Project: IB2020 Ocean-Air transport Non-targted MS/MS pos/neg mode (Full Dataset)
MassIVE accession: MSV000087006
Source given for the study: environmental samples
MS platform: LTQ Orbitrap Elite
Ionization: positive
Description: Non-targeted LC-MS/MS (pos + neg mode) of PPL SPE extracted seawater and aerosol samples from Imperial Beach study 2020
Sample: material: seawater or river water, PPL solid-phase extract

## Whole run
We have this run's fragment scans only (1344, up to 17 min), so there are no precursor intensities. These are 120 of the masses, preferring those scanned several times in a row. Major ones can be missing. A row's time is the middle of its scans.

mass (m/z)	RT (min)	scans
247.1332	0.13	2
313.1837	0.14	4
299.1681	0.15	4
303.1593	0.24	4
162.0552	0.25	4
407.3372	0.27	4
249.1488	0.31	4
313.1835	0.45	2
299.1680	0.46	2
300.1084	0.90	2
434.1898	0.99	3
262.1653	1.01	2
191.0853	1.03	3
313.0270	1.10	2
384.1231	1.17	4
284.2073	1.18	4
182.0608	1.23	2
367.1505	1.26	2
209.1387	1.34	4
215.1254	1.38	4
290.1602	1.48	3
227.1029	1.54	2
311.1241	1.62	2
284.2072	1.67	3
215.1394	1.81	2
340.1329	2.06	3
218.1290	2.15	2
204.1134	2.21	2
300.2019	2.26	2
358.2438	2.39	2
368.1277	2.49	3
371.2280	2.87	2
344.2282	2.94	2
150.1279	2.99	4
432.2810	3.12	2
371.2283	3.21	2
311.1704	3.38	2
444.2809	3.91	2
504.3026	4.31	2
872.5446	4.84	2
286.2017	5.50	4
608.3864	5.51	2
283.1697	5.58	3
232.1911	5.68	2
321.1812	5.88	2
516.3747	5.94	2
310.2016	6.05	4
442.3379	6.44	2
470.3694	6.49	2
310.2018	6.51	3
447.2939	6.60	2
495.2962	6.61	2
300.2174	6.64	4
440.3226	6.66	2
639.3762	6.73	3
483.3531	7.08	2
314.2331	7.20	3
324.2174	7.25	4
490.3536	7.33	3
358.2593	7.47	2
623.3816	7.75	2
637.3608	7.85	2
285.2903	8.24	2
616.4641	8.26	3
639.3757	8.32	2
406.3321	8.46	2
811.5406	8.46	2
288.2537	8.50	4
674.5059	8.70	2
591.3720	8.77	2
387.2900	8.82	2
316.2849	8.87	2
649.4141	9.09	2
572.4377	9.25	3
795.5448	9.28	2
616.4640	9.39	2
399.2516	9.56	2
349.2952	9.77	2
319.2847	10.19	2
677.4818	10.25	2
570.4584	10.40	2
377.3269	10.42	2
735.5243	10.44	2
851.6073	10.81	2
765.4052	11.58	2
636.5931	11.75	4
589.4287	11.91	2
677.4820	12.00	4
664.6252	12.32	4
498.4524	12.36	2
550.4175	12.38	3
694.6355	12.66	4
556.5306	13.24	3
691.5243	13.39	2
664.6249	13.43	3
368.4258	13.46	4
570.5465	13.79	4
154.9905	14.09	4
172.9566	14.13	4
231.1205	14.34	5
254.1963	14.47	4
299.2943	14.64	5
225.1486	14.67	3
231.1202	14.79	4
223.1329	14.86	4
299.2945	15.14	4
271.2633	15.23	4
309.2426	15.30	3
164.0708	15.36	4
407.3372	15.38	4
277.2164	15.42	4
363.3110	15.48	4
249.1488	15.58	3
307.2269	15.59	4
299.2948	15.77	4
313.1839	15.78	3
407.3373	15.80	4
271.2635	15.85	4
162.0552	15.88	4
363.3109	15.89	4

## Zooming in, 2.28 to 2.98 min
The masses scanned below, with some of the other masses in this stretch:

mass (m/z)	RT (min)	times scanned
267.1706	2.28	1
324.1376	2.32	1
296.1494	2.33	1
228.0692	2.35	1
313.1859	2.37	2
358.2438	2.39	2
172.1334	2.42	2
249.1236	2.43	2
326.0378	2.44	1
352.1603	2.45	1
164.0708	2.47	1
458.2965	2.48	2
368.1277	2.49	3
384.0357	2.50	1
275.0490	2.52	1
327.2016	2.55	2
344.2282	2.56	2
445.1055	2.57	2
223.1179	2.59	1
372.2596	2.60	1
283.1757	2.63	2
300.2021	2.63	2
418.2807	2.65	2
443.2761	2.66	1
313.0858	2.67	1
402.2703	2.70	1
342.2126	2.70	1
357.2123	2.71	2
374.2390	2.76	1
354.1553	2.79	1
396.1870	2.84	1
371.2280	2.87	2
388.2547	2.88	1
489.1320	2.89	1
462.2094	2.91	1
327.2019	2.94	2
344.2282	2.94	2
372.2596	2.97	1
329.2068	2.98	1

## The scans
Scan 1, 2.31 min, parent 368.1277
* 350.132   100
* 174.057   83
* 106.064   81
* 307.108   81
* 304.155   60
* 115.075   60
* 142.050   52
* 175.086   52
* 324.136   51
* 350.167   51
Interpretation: Precursor loses CO2 to 324.136. Ion formula C16H22N3O5S+; adduct and structure open. Class: Carboxylic acids and derivatives.

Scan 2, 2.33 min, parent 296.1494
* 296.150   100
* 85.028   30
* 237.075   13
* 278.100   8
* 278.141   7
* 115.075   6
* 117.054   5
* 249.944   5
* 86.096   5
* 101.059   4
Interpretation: Precursor loses C3H9N to 237.075. Low-mass fragments fit 117.054 C5H9O3+, 115.075 C6H11O2+, 101.059 C5H9O2+, 86.096 C5H12N+, 85.028 C4H5O2+. Possible markers: 86.096 (leucine or isoleucine immonium). Tentative formulas, best first: C15H22NO5+ 0.92. The first would be C15H21NO5 as [M+H]+. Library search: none.

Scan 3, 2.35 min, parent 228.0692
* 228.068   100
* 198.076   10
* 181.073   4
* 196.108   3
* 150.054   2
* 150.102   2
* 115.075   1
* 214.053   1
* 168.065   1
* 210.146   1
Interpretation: Low-mass fragments fit 168.065 C8H10NO3+, 115.075 C6H11O2+. No confident formula. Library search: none.

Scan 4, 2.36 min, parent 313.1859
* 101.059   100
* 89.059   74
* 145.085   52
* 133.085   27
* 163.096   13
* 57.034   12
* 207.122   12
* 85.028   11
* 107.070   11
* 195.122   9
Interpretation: Low-mass fragments fit 163.096 C7H15O4+, 133.085 C6H13O3+, 101.059 C5H9O2+, 89.059 C4H9O2+, 57.034 C3H5O+. Possible markers: 133.085 (polyethylene glycol unit), 89.059 (polyethylene glycol unit). Tentative formulas, best first: C13H29O8+ 0.65. The first would be C13H28O8 as [M+H]+. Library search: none.

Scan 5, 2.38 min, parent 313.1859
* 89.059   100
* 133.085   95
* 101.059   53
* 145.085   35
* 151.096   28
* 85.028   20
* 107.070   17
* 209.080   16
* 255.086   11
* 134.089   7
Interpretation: Low-mass fragments fit 151.096 C6H15O4+, 133.085 C6H13O3+, 101.059 C5H9O2+, 89.059 C4H9O2+, 85.028 C4H5O2+. Possible markers: 133.085 (polyethylene glycol unit), 89.059 (polyethylene glycol unit). Tentative formulas, best first: C13H29O8+ 0.52. The first would be C13H28O8 as [M+H]+. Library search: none.

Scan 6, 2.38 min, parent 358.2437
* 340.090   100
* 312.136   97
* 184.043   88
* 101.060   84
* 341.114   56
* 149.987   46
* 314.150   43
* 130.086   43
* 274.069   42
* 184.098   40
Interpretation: Ion formula probably C15H36NO8+. This scan alone may not settle the call.

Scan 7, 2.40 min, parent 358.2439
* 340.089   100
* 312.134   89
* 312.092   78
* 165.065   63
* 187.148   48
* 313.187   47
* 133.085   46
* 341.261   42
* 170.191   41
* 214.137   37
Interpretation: Ion formula probably C15H36NO8+. This scan alone may not settle the call.

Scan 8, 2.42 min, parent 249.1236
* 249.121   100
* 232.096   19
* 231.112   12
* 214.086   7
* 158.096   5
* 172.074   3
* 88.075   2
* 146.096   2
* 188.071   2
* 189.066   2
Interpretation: Likely formula C13H16N2O3 ([M+H]+, ion C13H17N2O3+).
Candidates for C13H16N2O3 [M+H]+, with the chance of each:
  2-amino-3-[2-(2-hydroxyethyl)-1H-indol-3-yl]propanoic acid, NC(Cc1c(CCO)[nH]c2ccccc12)C(=O)O, p=0.19
  NC(CC12OCCC1Nc1ccccc12)C(=O)O, p=0.03
  NC(CC12CCOC1Nc1ccccc12)C(=O)O, p=0.03
  not listed, p=0.75

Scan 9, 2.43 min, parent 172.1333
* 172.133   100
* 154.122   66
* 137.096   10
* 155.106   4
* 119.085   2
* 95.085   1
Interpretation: C9H17NO2, seen as [M+H]+. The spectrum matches gabapentin, NCC1(CC(=O)O)CCCCC1 (MSI level 2). (Organic acids and derivatives > Carboxylic acids and derivatives)

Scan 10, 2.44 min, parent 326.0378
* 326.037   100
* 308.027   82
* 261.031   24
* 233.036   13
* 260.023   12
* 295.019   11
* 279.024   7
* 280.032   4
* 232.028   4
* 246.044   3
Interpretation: Precursor loses H2O to 308.027. Likely Urothion, CSc1c(C(O)CO)sc2nc3nc(N)[nH]c(=O)c3nc12 (C11H11N5O3S2, [M+H]+). Class: Pteridines and derivatives.
Candidates for C11H11N5O3S2 [M+H]+, with the chance of each:
  Urothion, CSc1c(C(O)CO)sc2nc3nc(N)[nH]c(=O)c3nc12, p=0.77
  not listed, p=0.23

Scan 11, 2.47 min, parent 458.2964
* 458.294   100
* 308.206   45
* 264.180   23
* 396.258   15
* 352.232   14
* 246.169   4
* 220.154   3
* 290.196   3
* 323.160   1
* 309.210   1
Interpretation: Likely formula C20H43NO10 ([M+H]+, ion C20H44NO10+).
Candidates for C20H43NO10 [M+H]+, with the chance of each:
  OCCOCCOCCOCCN(CCOCCOCCO)CCOCCOCCO (in silico), p=0.15
  OCCOCCOCCOCCN(CCOCCO)CCOCCOCCOCCO (in silico), p=0.03
  not listed, p=0.82

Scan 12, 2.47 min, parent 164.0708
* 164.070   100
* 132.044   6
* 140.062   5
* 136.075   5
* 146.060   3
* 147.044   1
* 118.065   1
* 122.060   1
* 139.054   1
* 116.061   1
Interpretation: Precursor loses NH3 to 147.044, H2O to 146.060, CO to 136.075, CH4O to 132.044. Ion formula probably C9H10NO2+.
Candidates for C9H9NO2 [M+H]+, with the chance of each:
  O=C1CCc2cc(O)ccc2N1, p=0.06
  7-Hydroxy-3,4-dihydrocarbostyril, O=C1CCc2ccc(O)cc2N1, p=0.06
  5-hydroxy-3,4-dihydro-2(1h)-quinolinone, O=C1CCc2c(O)cccc2N1, p=0.06
  not listed, p=0.82

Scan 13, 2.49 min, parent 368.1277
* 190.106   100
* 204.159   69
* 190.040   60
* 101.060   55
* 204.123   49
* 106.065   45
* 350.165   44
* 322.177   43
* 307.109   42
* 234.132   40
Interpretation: Ion formula C16H22N3O5S+; adduct and structure open. This scan alone may not settle the call.

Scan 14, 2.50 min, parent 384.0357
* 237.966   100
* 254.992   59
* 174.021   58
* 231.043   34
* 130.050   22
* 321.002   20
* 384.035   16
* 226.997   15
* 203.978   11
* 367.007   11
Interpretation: Precursor loses NH3 to 367.007, C5H7NO3 to 254.992. Ion formula probably C11H18N3O6S3+.
Candidates for C11H19N3O7S3 [M+H-H2O]+, with the chance of each:
  NC(CCC(=O)NC(CSSSCC(N)C(=O)O)C(=O)O)C(=O)O (in silico), p=0.09
  NC(CSSSCC(N)C(=O)NC(CCC(=O)O)C(=O)O)C(=O)O (in silico), p=0.08
  not listed, p=0.83

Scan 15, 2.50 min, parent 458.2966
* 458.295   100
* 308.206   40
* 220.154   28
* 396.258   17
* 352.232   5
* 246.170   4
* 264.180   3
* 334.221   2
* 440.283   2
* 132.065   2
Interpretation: Ion formula probably C20H44NO10+.

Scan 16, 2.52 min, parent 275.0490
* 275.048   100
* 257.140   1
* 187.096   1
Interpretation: Ion formula probably C13H11N2O3S+. This scan alone may not settle the call.

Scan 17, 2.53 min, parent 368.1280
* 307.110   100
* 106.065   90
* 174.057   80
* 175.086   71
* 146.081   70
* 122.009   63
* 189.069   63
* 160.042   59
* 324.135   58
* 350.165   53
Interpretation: Tentatively CC1(C)SC(C(NC(=O)C(N)c2ccccc2)C(=O)O)NC1C(=O)O or a related isomer (C16H21N3O5S, [M+H]+).
Candidates for C16H21N3O5S [M+H]+, with the chance of each:
  CC1(C)SC(C(NC(=O)C(N)c2ccccc2)C(=O)O)NC1C(=O)O, p=0.38
  CC(C)(S)C(N=CC(NC(=O)C(N)c1ccccc1)C(=O)O)C(=O)O (in silico), p=0.03
  not listed, p=0.59

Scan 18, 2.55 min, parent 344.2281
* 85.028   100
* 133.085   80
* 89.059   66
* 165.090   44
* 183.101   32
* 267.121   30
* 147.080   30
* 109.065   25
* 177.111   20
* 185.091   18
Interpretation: Tentatively heptaethylene glycol, OCCOCCOCCOCCOCCOCCOCCO (C14H30O8, [M+NH4]+). This scan alone may not settle the call.
Candidates for C14H30O8 [M+NH4]+, with the chance of each:
  heptaethylene glycol, OCCOCCOCCOCCOCCOCCOCCO, p=0.54
  CCOC(O)COCCOCCOCCOCCOCCO, p=0.03
  not listed, p=0.43

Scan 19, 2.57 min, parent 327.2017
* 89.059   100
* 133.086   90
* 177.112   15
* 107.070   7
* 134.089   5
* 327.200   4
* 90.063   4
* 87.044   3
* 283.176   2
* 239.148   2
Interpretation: Ion formula C14H31O8+; adduct and structure open.

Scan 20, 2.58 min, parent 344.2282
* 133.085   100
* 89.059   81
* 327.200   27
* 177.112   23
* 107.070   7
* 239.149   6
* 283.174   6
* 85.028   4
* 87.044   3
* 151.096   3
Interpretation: [M+NH4]+ of C14H30O8: heptaethylene glycol, OCCOCCOCCOCCOCCOCCOCCO. Class: Organooxygen compounds.
Candidates for C14H30O8 [M+NH4]+, with the chance of each:
  heptaethylene glycol, OCCOCCOCCOCCOCCOCCOCCO, p=0.95
  not listed, p=0.05

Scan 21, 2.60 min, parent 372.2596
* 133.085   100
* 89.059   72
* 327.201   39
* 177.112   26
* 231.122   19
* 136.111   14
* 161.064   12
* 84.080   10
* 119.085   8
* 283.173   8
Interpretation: Precursor loses C2H7N to 327.201. Likely formula C16H34O8 ([M+NH4]+, ion C16H38NO8+). Class: Organooxygen compounds. This scan alone may not settle the call.
Candidates for C16H34O8 [M+NH4]+, with the chance of each:
  CCOCCOCCOCCOCCOCCOCCOCCO, p=0.16
  not listed, p=0.84

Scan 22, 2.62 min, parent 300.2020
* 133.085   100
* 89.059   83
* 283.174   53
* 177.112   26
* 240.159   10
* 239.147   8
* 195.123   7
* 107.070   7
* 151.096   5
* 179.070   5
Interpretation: [M+NH4]+ of C12H26O7: Hexaethylene glycol, OCCOCCOCCOCCOCCOCCO. Class: Organooxygen compounds.
Candidates for C12H26O7 [M+NH4]+, with the chance of each:
  Hexaethylene glycol, OCCOCCOCCOCCOCCOCCO, p=0.93
  not listed, p=0.07

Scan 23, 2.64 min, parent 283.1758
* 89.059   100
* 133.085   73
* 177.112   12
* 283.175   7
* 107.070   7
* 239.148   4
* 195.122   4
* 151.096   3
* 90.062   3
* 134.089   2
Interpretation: [M+H]+, C12H26O7, OCCOCCOCCOCCOCCOCCO, Hexaethylene glycol [level 2]. Compound class: Organooxygen compounds.

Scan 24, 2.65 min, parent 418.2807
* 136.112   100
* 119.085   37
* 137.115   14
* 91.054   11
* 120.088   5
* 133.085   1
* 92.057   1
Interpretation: Low-mass fragments fit 136.112 C9H14N+, 119.085 C9H11+, 91.054 C7H7+. Tentative formulas, best first: C21H40NO7+ 0.78. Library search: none.

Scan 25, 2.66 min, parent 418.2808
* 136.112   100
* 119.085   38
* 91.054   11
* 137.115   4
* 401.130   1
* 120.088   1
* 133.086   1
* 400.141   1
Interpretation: Low-mass fragments fit 136.112 C9H14N+, 119.085 C9H11+, 91.054 C7H7+. Tentative formulas, best first: C21H40NO7+ 0.73. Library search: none.

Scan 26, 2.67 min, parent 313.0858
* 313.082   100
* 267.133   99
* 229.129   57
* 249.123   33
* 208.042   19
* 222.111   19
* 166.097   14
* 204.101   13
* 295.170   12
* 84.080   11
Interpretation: Ion formula C13H17N2O5S+; adduct and structure open. This scan alone may not settle the call.

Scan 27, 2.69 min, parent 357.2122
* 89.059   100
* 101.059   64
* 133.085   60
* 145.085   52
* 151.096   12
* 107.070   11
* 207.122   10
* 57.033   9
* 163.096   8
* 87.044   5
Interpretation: Low-mass fragments fit 151.096 C6H15O4+, 145.085 C7H13O3+, 133.085 C6H13O3+, 101.059 C5H9O2+, 89.059 C4H9O2+. Possible markers: 133.085 (polyethylene glycol unit), 89.059 (polyethylene glycol unit). Tentative formulas, best first: C15H33O9+ 0.69. The first would be C15H32O9 as [M+H]+. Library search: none. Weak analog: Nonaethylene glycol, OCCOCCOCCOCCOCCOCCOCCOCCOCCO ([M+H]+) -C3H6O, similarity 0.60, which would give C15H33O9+.

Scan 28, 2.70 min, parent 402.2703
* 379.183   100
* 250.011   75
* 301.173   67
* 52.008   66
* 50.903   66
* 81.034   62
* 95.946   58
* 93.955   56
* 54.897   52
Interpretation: Ion formula probably C17H40NO9+. This scan alone may not settle the call.

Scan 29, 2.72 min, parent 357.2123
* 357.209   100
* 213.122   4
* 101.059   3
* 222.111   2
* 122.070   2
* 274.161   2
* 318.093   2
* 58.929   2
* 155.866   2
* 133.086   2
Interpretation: Ion formula C15H33O9+; adduct and structure open. This scan alone may not settle the call.

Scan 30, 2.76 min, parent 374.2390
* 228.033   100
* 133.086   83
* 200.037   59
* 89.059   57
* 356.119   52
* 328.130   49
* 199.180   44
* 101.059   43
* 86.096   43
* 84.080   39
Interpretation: Ion formula C15H36NO9+; adduct and structure open. This scan alone may not settle the call.

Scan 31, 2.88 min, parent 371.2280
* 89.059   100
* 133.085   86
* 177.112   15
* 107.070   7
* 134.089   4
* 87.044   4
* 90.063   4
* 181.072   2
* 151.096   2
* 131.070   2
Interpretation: Ion formula C16H35O9+; adduct and structure open. Class: Organooxygen compounds.

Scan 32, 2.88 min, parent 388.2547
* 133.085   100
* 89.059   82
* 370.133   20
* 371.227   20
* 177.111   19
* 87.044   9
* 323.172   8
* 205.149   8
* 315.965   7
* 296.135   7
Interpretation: Precursor loses NH3 to 371.227. Likely Octaethylene glycol, OCCOCCOCCOCCOCCOCCOCCOCCO (C16H34O9, [M+NH4]+). Class: Organooxygen compounds.
Candidates for C16H34O9 [M+NH4]+, with the chance of each:
  Octaethylene glycol, OCCOCCOCCOCCOCCOCCOCCOCCO, p=0.89
  not listed, p=0.11

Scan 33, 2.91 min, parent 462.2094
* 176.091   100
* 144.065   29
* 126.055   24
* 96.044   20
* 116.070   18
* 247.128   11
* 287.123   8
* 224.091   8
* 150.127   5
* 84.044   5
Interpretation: Likely formula C19H31N3O10 ([M+H]+, ion C19H32N3O10+). Class: Carboxylic acids and derivatives.

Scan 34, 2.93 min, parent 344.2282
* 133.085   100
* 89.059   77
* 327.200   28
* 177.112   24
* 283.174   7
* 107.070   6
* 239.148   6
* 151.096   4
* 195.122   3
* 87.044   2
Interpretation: [M+NH4]+ of C14H30O8: heptaethylene glycol, OCCOCCOCCOCCOCCOCCOCCO. Class: Organooxygen compounds.
Candidates for C14H30O8 [M+NH4]+, with the chance of each:
  heptaethylene glycol, OCCOCCOCCOCCOCCOCCOCCO, p=0.96
  not listed, p=0.04

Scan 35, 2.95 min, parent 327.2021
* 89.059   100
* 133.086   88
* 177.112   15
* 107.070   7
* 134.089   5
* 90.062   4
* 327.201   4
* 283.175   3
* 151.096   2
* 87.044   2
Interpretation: Ion formula C14H31O8+; adduct and structure open. Class: Organooxygen compounds.

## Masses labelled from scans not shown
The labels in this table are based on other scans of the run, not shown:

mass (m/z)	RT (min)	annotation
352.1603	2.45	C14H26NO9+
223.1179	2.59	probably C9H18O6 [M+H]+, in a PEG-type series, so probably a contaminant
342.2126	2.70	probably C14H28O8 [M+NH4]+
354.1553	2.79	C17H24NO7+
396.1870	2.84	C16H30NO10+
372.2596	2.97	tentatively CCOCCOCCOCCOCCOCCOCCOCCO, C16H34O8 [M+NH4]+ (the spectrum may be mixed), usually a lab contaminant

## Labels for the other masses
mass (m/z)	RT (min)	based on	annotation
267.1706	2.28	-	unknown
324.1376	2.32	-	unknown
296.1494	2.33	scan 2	unknown
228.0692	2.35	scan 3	unknown
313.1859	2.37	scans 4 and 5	unknown
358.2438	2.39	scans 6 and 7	tentatively C15H36NO8+
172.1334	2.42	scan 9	putatively gabapentin, C9H17NO2 [M+H]+
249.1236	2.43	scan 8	probably C13H16N2O3 [M+H]+
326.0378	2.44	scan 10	likely Urothion, C11H11N5O3S2 [M+H]+
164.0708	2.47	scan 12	tentatively C9H10NO2+
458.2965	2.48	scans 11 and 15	probably C20H43NO10 [M+H]+
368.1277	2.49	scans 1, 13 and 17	tentatively CC1(C)SC(C(NC(=O)C(N)c2ccccc2)C(=O)O)NC1C(=O)O or an isomer, C16H21N3O5S [M+H]+
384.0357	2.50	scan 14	tentatively C11H18N3O6S3+
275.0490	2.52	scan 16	tentatively C13H11N2O3S+
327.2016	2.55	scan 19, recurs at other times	C14H31O8+ (perhaps background, or a peak's tail)
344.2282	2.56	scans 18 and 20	heptaethylene glycol, C14H30O8 [M+NH4]+, usually a lab contaminant
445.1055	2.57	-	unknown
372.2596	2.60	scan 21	probably C16H34O8 [M+NH4]+
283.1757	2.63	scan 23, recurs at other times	putatively Hexaethylene glycol, C12H26O7 [M+H]+, usually a lab contaminant (perhaps background, or a peak's tail)
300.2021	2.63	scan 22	Hexaethylene glycol, C12H26O7 [M+NH4]+, usually a lab contaminant
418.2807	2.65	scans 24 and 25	unknown
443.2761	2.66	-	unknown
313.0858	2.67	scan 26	probably C13H17N2O5S+
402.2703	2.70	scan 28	tentatively C17H40NO9+
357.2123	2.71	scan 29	probably C15H33O9+
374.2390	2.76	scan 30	probably C15H36NO9+
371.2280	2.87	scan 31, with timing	probably [M+H]+ of the molecule that gives 388.2547 (likely Octaethylene glycol), usually a lab contaminant
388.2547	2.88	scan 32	likely Octaethylene glycol, C16H34O9 [M+NH4]+, usually a lab contaminant
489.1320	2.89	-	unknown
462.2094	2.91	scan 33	probably C19H31N3O10 [M+H]+
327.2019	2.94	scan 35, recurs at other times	C14H31O8+ (perhaps background, or a peak's tail)
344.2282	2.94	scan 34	heptaethylene glycol, C14H30O8 [M+NH4]+, usually a lab contaminant
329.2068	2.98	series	likely an ethoxylated polymer, in a series with steps of C2H4O

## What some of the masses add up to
- At 2.88 min, 2 masses probably come from one molecule, likely Octaethylene glycol (C16H34O9), usually a lab contaminant: 388.2547 [M+NH4]+ and 371.2280 [M+H]+.